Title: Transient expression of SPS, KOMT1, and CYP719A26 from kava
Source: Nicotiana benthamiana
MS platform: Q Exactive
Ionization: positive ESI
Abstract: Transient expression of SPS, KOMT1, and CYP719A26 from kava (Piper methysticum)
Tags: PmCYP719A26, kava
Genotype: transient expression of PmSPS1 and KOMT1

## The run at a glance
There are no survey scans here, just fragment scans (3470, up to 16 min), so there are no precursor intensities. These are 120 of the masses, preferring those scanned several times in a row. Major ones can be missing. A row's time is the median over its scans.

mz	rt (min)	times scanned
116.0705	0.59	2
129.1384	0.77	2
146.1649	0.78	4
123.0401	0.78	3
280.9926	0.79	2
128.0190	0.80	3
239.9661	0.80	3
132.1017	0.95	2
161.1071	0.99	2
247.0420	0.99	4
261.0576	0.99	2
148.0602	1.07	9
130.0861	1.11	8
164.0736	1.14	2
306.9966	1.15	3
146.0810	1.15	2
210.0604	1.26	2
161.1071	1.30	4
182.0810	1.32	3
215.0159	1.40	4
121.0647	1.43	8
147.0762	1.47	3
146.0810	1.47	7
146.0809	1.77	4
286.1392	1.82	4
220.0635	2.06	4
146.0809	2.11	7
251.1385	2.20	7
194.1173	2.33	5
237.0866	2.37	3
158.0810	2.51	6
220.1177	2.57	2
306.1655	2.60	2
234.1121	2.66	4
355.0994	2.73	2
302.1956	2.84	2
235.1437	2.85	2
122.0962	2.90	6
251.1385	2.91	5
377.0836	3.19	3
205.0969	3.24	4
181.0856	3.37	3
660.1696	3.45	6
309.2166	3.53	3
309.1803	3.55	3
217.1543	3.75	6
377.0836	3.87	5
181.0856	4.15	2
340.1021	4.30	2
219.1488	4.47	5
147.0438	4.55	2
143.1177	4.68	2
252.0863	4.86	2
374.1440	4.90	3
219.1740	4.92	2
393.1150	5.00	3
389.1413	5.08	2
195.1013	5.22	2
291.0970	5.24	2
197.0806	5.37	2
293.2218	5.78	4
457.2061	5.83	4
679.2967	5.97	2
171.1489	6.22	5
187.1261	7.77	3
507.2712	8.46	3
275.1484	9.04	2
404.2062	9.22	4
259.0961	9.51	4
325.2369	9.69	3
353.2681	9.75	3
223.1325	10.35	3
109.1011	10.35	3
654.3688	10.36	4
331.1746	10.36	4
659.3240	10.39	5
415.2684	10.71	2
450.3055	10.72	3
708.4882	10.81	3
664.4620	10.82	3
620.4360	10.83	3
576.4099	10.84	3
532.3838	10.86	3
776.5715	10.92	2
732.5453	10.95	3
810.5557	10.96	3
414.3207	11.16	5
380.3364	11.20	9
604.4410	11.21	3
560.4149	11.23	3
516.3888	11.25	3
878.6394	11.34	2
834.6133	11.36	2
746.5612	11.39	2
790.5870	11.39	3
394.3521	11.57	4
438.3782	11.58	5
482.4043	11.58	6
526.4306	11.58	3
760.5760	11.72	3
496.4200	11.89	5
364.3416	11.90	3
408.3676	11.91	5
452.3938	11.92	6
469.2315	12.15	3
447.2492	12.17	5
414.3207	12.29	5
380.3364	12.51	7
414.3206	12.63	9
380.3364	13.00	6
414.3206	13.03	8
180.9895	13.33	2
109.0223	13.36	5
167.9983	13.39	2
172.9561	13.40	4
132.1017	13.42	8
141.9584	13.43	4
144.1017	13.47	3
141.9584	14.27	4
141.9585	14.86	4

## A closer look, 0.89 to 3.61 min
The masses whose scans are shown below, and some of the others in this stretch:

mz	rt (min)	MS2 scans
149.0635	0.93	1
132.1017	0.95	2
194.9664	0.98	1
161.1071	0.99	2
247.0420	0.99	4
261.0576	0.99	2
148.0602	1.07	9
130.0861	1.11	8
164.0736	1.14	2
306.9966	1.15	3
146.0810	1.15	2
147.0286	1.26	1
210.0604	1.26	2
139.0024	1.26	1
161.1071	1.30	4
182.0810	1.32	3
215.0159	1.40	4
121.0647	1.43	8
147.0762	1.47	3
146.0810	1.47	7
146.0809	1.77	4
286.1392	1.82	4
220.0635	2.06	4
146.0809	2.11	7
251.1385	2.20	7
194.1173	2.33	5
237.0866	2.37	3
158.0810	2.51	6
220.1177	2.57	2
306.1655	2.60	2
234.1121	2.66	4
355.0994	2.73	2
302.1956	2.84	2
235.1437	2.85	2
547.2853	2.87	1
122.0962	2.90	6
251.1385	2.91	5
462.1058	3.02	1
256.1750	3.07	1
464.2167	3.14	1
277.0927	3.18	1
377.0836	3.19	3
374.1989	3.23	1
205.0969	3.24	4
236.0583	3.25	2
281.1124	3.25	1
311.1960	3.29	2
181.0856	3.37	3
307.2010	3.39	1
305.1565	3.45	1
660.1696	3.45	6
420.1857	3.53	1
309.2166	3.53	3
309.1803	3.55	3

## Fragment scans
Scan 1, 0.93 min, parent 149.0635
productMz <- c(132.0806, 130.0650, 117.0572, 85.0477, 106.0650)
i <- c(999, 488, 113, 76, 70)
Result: Ion formula C5H10NO4+; adduct and structure open. What was isolated is the M+1 isotope of that ion.

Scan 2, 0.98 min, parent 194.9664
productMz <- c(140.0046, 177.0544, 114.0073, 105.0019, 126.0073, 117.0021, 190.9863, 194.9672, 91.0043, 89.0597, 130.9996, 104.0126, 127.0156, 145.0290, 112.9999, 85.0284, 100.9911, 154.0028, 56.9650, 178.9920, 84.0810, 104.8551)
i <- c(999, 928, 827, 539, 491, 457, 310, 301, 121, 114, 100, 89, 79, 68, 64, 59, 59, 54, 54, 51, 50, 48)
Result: Formula: undetermined. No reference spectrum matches.

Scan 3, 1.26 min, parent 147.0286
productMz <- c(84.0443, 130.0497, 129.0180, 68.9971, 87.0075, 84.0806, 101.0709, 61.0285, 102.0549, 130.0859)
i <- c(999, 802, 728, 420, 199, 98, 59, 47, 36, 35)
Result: Ion formula C5H7O5+; adduct and structure open. Possibly formed in the source. Much of the strong signal is not assigned to this ion.

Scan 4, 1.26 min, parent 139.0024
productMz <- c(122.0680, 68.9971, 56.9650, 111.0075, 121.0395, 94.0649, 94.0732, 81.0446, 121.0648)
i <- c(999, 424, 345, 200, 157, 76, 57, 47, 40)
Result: Ion formula C6H3O4+; adduct and structure open. Possibly formed in the source. Much of the strong signal is not assigned to this ion.

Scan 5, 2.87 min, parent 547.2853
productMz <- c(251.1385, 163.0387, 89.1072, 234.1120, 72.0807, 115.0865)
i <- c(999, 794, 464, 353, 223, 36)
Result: Fragments with one fitting formula: 89.1072 C4H13N2+, 72.0807 C4H10N+. Formula: undetermined. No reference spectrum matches.

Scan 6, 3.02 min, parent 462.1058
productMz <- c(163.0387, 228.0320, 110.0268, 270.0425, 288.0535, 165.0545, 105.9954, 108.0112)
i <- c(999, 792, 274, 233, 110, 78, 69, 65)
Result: Ion formula C18H24NO11S+; adduct and structure open. (p = 0.96).
Assigned peaks: 288.0535: C11H14NO6S+ | 270.0425: C11H12NO5S+ | 228.0320: C9H10NO4S+ | 165.0545: C9H9O3+ | 163.0387: C9H7O3+ | 110.0268: C2H8NO2S+ | 108.0112: C2H6NO2S+ | 105.9954: C2H4NO2S+

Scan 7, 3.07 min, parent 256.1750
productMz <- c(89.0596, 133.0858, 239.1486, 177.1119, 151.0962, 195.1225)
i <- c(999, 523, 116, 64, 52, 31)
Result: [M+NH4]+ of C10H22O6: pentaethylene glycol, OCCOCCOCCOCCOCCO. (p = 0.91). Class: Organooxygen compounds.
Assigned peaks: 239.1486: C10H23O6+ | 177.1119: C8H17O4+ (piece *CCOCCOCCOCCO) | 151.0962: C6H15O4+ (piece *OCCOCCOCCO) | 133.0858: C6H13O3+ (piece *CCOCCOCCO) | 89.0596: C4H9O2+ (piece *CCOCCO)
Candidates for C10H22O6 [M+NH4]+, with the chance of each: 0.91 pentaethylene glycol, OCCOCCOCCOCCOCCO | 0.09 not listed

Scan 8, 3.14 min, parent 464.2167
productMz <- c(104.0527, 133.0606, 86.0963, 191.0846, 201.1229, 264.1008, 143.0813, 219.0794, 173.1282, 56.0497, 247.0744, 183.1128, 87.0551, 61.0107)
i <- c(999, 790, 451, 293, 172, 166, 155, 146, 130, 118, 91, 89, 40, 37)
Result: Ion C18H34N5O7S+, likely [M+H]+ of C18H33N5O7S; structure open. (p = 1.00).
Assigned peaks: 264.1008: C9H18N3O4S+ | 201.1229: C9H17N2O3+ | 183.1128: C9H15N2O2+ | 173.1282: C8H17N2O2+ | 143.0813: C6H11N2O2+ | 133.0606: C4H9N2O3+ | 104.0527: C4H10NS+ | 86.0963: C5H12N+ | 56.0497: C3H6N+
Candidates for C18H33N5O7S [M+H]+, with the chance of each: 0.13 CCC(C)C(N)C(=O)NC(CO)C(=O)NC(CCSC)C(=O)NC(CC(N)=O)C(=O)O (in silico) | 0.87 not listed

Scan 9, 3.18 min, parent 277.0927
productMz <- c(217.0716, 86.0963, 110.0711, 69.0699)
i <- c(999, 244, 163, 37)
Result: Ion formula probably C12H13N4O4+. (p = 0.68).
Assigned peaks: 217.0716: C10H9N4O2+ | 110.0711: C5H8N3+

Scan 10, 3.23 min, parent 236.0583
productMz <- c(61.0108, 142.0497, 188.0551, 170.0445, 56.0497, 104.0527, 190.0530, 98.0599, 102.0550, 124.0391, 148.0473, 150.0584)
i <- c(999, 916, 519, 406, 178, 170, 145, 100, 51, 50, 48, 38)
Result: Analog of Methionine (CSCCC(N)C(=O)O); mass difference +86.0004, +C3H2O3. So [M+H]+ of C8H13NO5S. The scaffold is a hypothesis.
Assigned peaks: 190.0530: C7H12NO3S+ | 188.0551: C7H10NO5+ | 170.0445: C7H8NO4+ | 142.0497: C6H8NO3+ | 104.0527: C4H10NS+ | 102.0550: C4H8NO2+ | 61.0108: C2H5S+ | 56.0497: C3H6N+

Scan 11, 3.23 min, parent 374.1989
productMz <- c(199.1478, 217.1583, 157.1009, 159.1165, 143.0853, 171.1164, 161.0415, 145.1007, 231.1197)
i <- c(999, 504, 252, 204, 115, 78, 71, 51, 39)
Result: Ion formula C18H32NO5S+; adduct and structure open. (p = 0.94).
Assigned peaks: 217.1583: C15H21O+ | 199.1478: C15H19+ | 171.1164: C13H15+ | 161.0415: C10H9S+ | 159.1165: C12H15+ | 157.1009: C12H13+ | 145.1007: C11H13+ | 143.0853: C11H11+

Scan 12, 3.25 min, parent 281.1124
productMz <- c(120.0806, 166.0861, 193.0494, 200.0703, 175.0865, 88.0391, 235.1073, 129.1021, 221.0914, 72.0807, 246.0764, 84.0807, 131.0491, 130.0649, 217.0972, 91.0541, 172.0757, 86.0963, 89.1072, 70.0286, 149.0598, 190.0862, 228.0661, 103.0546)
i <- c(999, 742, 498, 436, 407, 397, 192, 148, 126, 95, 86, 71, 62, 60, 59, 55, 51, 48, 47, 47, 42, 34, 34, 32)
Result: Neutral formula C13H16N2O5 ([M+H]+); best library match Asp-Phe, SMILES NC(CC(=O)O)C(=O)NC(Cc1ccccc1)C(=O)O.
Assigned peaks: 246.0764: C13H12NO4+ | 235.1073: C12H15N2O3+ | 228.0661: C13H10NO3+ | 221.0914: C11H13N2O3+ (piece *C(N)C(=O)NC(Cc1ccccc1)C(=O)O) | 217.0972: C12H13N2O2+ | 200.0703: C12H10NO2+ | 190.0862: C11H12NO2+ | 175.0865: C10H11N2O+ | 172.0757: C11H10NO+ | 166.0861: C9H12NO2+ (piece *NC(Cc1ccccc1)C(=O)O) | 149.0598: C9H9O2+ (piece *C(Cc1ccccc1)C(=O)O) | 131.0491: C9H7O+ | 130.0649: C9H8N+ | 120.0806: C8H10N+ phenylalanine immonium | 103.0546: C8H7+ | 91.0541: C7H7+ benzyl/tropylium | 88.0391: C3H6NO2+ | 70.0286: C3H4NO+

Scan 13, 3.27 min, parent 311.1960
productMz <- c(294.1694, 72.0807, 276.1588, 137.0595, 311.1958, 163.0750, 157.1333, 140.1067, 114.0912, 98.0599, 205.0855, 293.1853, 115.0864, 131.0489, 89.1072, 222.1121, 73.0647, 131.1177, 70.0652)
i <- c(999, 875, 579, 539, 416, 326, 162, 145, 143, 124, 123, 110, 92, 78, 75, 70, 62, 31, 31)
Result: Ion C16H27N2O4+, likely [M+H]+ of C16H26N2O4; structure open. (p = 1.00).
Assigned peaks: 311.1958: precursor | 294.1694: C16H24NO4+ | 293.1853: C16H25N2O3+ | 276.1588: C16H22NO3+ | 222.1121: C12H16NO3+ | 163.0750: C10H11O2+ | 157.1333: C8H17N2O+ | 140.1067: C8H14NO+ | 137.0595: C8H9O2+ | 131.0489: C9H7O+ | 115.0864: C5H11N2O+ | 114.0912: C6H12NO+ | 98.0599: C5H8NO+ | 89.1072: C4H13N2+ | 73.0647: C4H9O+ | 72.0807: C4H10N+
Candidates for C16H26N2O4 [M+H]+, with the chance of each: 0.19 COc1cc(CCC(O)CC(=O)NCCCCN)ccc1O (in silico) | 0.81 not listed

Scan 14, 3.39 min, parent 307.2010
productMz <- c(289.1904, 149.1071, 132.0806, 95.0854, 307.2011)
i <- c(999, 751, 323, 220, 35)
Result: Ion C17H27N2O3+, likely [M+H]+ of C17H26N2O3; structure open. (p = 0.96).
Assigned peaks: 307.2011: precursor | 289.1904: C17H25N2O2+ | 149.1071: C9H13N2+ | 132.0806: C9H10N+ | 95.0854: C7H11+
Candidates for C17H26N2O3 [M+H]+, with the chance of each: 0.07 CC(O)C(O)CCCCC(=O)N1CCCC1c1cccnc1 (in silico) | 0.03 O=C(CCCCCC(O)CO)N1CCCC1c1cccnc1 (in silico) | 0.90 not listed

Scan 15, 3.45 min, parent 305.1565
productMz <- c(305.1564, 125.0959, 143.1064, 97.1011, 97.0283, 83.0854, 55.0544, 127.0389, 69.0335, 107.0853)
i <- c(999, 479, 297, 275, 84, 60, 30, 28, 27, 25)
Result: Ion C12H26NaO7+, likely [M+Na]+ of C12H26O7; structure open. This ion alone may not settle the call. (p = 0.93).
Assigned peaks: 305.1564: precursor | 143.1064: C8H15O2+ | 127.0389: C6H7O3+ | 125.0959: C8H13O+ | 107.0853: C8H11+ | 97.1011: C7H13+ | 97.0283: C5H5O2+ | 83.0854: C6H11+ | 69.0335: C4H5O+ | 55.0544: C4H7+

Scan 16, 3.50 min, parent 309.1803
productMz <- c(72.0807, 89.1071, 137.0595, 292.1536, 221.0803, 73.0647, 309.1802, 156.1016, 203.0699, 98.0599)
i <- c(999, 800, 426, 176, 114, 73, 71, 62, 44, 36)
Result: Ion C16H25N2O4+, likely [M+H]+ of C16H24N2O4; structure open. (p = 0.99).
Assigned peaks: 309.1802: precursor | 292.1536: C16H22NO4+ | 221.0803: C12H13O4+ | 156.1016: C8H14NO2+ | 137.0595: C8H9O2+ | 89.1071: C4H13N2+ | 73.0647: C4H9O+ | 72.0807: C4H10N+
Candidates for C16H24N2O4 [M+H]+, with the chance of each: 0.19 COc1cc(CCC(=O)CC(=O)NCCCCN)ccc1O (in silico) | 0.81 not listed

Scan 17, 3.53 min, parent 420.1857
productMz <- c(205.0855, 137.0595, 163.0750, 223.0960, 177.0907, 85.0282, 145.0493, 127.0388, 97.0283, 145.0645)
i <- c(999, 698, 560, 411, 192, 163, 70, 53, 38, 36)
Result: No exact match. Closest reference: Benzenepentanoic acid, beta-(hexopyranosyloxy)-, O=C(O)CC(CCc1ccccc1)OC1OC(CO)C(O)C(O)C1O ([M+NH4]+ 374.1809), shifted by +46.0055 (+CH2O2). So [M+NH4]+ of C18H26O10. The formula is firmer than the structure.
Assigned peaks: 223.0960: C12H15O4+ | 205.0855: C12H13O3+ | 177.0907: C11H13O2+ | 163.0750: C10H11O2+ | 145.0493: C6H9O4+ | 137.0595: C8H9O2+ | 97.0283: C5H5O2+ | 85.0282: C4H5O2+

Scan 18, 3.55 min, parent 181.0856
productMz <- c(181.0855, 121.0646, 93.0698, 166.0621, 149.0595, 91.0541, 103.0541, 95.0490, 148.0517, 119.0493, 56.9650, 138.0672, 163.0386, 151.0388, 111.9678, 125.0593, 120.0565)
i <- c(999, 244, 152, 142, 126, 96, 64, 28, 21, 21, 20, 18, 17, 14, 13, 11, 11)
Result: Ion formula C10H13O3+; adduct and structure open. (p = 1.00).
Assigned peaks: 181.0855: precursor | 166.0621: C9H10O3+• | 151.0388: C8H7O3+ | 149.0595: C9H9O2+ | 125.0593: C7H9O2+ | 121.0646: C8H9O+ | 119.0493: C8H7O+ | 103.0541: C8H7+ | 95.0490: C6H7O+ | 93.0698: C7H9+ | 91.0541: C7H7+
Candidates for C10H14O4 [M+H-H2O]+, with the chance of each: 0.18 1-(4-hydroxy-3,5-dimethoxyphenyl)ethanol, COc1cc(C(C)O)cc(OC)c1O | 0.04 4-(2-hydroxyethyl)-2,6-dimethoxyphenol, COc1cc(CCO)cc(OC)c1O | 0.78 not listed

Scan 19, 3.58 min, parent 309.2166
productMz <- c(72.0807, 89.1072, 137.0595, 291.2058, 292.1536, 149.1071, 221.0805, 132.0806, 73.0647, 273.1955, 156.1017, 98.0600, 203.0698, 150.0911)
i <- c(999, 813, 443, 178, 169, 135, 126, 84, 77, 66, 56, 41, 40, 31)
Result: Ion C17H29N2O3+, likely [M+H]+ of C17H28N2O3; structure open. (p = 0.71).
Assigned peaks: 291.2058: C17H27N2O2+ | 273.1955: C17H25N2O+ | 156.1017: C8H14NO2+ | 149.1071: C9H13N2+ | 137.0595: C8H9O2+ | 132.0806: C9H10N+ | 98.0600: C5H8NO+ | 89.1072: C4H13N2+ | 73.0647: C4H9O+ | 72.0807: C4H10N+

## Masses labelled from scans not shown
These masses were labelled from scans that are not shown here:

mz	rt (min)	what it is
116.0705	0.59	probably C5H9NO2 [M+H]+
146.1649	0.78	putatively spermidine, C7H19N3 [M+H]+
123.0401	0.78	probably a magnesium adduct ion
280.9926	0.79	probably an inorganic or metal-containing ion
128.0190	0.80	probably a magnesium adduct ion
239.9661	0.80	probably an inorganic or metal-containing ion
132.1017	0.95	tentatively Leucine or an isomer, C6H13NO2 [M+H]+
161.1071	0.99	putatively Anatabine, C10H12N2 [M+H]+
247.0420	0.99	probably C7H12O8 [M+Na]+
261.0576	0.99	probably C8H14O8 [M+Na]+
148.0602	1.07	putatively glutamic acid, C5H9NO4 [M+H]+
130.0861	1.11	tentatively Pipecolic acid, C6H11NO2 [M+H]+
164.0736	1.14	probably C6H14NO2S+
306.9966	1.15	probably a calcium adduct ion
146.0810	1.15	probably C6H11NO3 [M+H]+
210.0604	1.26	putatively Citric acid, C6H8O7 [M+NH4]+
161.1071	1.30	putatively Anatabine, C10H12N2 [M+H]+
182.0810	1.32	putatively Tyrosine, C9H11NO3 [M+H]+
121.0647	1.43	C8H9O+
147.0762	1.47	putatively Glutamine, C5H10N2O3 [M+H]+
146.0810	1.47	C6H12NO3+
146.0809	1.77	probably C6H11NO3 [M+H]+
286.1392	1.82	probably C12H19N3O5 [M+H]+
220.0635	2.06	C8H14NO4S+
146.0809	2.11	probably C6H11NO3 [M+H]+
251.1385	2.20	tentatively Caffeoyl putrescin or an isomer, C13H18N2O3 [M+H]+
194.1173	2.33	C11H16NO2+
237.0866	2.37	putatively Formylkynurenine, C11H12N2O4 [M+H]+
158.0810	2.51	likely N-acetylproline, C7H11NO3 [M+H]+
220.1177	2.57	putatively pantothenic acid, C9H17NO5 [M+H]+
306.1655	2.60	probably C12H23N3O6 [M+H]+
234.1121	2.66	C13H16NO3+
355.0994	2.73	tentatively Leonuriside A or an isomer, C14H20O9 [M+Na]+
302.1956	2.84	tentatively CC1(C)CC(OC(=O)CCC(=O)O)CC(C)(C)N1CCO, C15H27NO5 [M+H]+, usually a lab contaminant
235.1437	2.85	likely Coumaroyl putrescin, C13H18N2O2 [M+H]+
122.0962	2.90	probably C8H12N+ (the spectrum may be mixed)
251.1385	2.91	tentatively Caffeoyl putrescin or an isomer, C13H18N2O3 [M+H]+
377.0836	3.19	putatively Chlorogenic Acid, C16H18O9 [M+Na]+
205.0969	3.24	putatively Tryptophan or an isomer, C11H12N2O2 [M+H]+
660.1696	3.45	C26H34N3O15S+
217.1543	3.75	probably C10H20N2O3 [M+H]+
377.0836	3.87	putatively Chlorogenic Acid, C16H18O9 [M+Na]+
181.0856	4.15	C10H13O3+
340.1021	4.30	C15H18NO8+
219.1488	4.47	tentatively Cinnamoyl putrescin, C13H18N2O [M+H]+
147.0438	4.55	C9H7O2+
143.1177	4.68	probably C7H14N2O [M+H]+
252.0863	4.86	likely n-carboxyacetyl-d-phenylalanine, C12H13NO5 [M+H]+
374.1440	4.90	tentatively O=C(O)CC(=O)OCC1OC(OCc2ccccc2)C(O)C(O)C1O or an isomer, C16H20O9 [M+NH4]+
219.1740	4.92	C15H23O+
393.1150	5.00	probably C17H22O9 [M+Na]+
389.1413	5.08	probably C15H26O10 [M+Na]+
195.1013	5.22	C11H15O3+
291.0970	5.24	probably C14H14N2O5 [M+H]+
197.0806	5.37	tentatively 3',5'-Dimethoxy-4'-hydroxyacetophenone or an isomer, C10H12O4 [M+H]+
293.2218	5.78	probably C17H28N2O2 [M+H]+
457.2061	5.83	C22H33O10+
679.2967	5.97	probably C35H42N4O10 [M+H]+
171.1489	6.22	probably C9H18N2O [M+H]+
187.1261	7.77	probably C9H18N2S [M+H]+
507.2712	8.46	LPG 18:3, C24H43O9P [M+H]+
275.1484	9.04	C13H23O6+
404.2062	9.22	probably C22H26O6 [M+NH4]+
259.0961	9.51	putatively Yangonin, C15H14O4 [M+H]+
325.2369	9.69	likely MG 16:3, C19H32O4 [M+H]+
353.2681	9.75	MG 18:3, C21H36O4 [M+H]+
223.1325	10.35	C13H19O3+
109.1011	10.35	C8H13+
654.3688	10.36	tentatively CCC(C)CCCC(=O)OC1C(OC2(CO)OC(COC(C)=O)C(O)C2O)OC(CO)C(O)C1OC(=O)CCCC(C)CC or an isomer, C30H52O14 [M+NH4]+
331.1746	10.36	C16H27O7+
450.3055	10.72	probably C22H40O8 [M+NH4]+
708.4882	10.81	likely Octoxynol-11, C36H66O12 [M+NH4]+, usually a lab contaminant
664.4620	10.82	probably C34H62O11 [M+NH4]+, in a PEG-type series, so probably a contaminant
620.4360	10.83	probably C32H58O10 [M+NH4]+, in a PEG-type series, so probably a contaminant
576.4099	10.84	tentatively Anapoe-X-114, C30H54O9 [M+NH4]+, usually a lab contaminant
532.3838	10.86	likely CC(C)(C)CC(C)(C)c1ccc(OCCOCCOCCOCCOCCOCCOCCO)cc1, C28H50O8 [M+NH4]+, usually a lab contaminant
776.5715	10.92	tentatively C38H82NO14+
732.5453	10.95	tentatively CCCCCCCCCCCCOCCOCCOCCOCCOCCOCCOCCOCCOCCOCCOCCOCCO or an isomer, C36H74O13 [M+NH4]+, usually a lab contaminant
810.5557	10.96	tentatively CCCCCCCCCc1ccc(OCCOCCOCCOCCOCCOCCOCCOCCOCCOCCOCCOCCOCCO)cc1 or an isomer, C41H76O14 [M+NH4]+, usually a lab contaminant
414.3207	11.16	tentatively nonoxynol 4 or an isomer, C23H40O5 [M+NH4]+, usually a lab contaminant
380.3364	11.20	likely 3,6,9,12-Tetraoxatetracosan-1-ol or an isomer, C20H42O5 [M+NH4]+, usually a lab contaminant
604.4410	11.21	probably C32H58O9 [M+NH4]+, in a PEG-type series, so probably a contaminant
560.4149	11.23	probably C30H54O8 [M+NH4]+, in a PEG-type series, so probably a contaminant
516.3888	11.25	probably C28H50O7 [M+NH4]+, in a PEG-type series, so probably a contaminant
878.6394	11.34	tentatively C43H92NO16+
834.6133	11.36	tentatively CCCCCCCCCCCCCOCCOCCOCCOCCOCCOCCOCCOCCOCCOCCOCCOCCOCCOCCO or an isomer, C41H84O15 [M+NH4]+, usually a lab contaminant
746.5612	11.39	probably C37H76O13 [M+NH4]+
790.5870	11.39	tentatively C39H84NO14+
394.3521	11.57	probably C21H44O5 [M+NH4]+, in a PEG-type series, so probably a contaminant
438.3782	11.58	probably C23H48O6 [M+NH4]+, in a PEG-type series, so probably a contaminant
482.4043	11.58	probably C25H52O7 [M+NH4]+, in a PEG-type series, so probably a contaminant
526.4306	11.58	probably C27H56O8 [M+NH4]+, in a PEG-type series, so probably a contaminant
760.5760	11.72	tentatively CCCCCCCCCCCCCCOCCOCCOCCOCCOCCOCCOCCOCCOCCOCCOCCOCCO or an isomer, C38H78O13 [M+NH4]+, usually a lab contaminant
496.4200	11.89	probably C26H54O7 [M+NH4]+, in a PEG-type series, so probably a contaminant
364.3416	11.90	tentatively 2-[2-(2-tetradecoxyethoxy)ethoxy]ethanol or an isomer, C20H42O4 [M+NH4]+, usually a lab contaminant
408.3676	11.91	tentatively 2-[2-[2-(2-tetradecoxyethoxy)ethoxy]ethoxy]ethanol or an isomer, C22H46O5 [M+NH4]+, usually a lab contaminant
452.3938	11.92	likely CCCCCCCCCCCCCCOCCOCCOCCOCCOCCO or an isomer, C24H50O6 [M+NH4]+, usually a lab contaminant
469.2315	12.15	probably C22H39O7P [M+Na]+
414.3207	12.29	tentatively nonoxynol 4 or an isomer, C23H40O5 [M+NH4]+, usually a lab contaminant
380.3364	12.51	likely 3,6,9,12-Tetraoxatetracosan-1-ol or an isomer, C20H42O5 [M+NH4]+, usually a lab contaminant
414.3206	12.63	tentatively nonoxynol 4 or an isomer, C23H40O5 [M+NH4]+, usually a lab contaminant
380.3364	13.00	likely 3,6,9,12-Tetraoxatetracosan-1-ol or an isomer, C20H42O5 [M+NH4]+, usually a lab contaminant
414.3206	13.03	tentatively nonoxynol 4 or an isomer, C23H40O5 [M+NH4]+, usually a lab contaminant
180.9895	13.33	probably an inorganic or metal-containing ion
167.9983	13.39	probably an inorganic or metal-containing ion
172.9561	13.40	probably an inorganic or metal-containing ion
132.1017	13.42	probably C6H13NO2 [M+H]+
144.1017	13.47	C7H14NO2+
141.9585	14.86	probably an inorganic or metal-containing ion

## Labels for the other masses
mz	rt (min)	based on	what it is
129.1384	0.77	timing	probably [M+H-NH3]+ of the molecule that gives 146.1649 (putatively spermidine)
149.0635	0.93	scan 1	perhaps an isotope peak of C5H10NO4+
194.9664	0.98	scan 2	unknown
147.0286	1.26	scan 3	probably C5H7O5+ (the spectrum may be mixed)
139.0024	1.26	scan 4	probably C6H3O4+ (the spectrum may be mixed)
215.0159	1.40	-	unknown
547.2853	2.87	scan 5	unknown
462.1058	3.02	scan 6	C18H24NO11S+
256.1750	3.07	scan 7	pentaethylene glycol, C10H22O6 [M+NH4]+, usually a lab contaminant
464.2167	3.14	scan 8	probably C18H33N5O7S [M+H]+
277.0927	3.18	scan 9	tentatively C12H13N4O4+
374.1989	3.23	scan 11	C18H32NO5S+
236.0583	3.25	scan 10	probably C8H13NO5S [M+H]+
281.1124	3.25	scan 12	putatively Asp-Phe, C13H16N2O5 [M+H]+
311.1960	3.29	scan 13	probably C16H26N2O4 [M+H]+
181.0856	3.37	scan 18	C10H13O3+
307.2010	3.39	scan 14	probably C17H26N2O3 [M+H]+
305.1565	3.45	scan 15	probably C12H26O7 [M+Na]+
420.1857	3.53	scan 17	probably C18H26O10 [M+NH4]+
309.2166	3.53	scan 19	probably C17H28N2O3 [M+H]+
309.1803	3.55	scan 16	probably C16H24N2O4 [M+H]+
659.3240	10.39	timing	probably [M+Na]+ of the molecule that gives 654.3688 (C30H52O14)
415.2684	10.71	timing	probably [M+H-H2O]+ of the molecule that gives 450.3055 (C22H40O8)
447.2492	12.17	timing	probably [M+H]+ of the molecule that gives 469.2315 (C22H39O7P)
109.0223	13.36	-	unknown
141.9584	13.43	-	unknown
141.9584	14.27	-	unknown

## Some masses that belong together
- At 0.78 min, 2 masses probably come from one molecule, putatively spermidine (C7H19N3): 146.1649 [M+H]+ and 129.1384 [M+H-NH3]+.
- At 10.36 min, 2 masses probably come from one molecule, tentatively CCC(C)CCCC(=O)OC1C(OC2(CO)OC(COC(C)=O)C(O)C2O)OC(CO)C(O)C1OC(=O)CCCC(C)CC or an isomer (C30H52O14): 654.3688 [M+NH4]+ and 659.3240 [M+Na]+.
- At 10.72 min, 2 masses probably come from one molecule, C22H40O8: 450.3055 [M+NH4]+ and 415.2684 [M+H-H2O]+.
- At 12.15 min, 2 masses probably come from one molecule, C22H39O7P: 469.2315 [M+Na]+ and 447.2492 [M+H]+.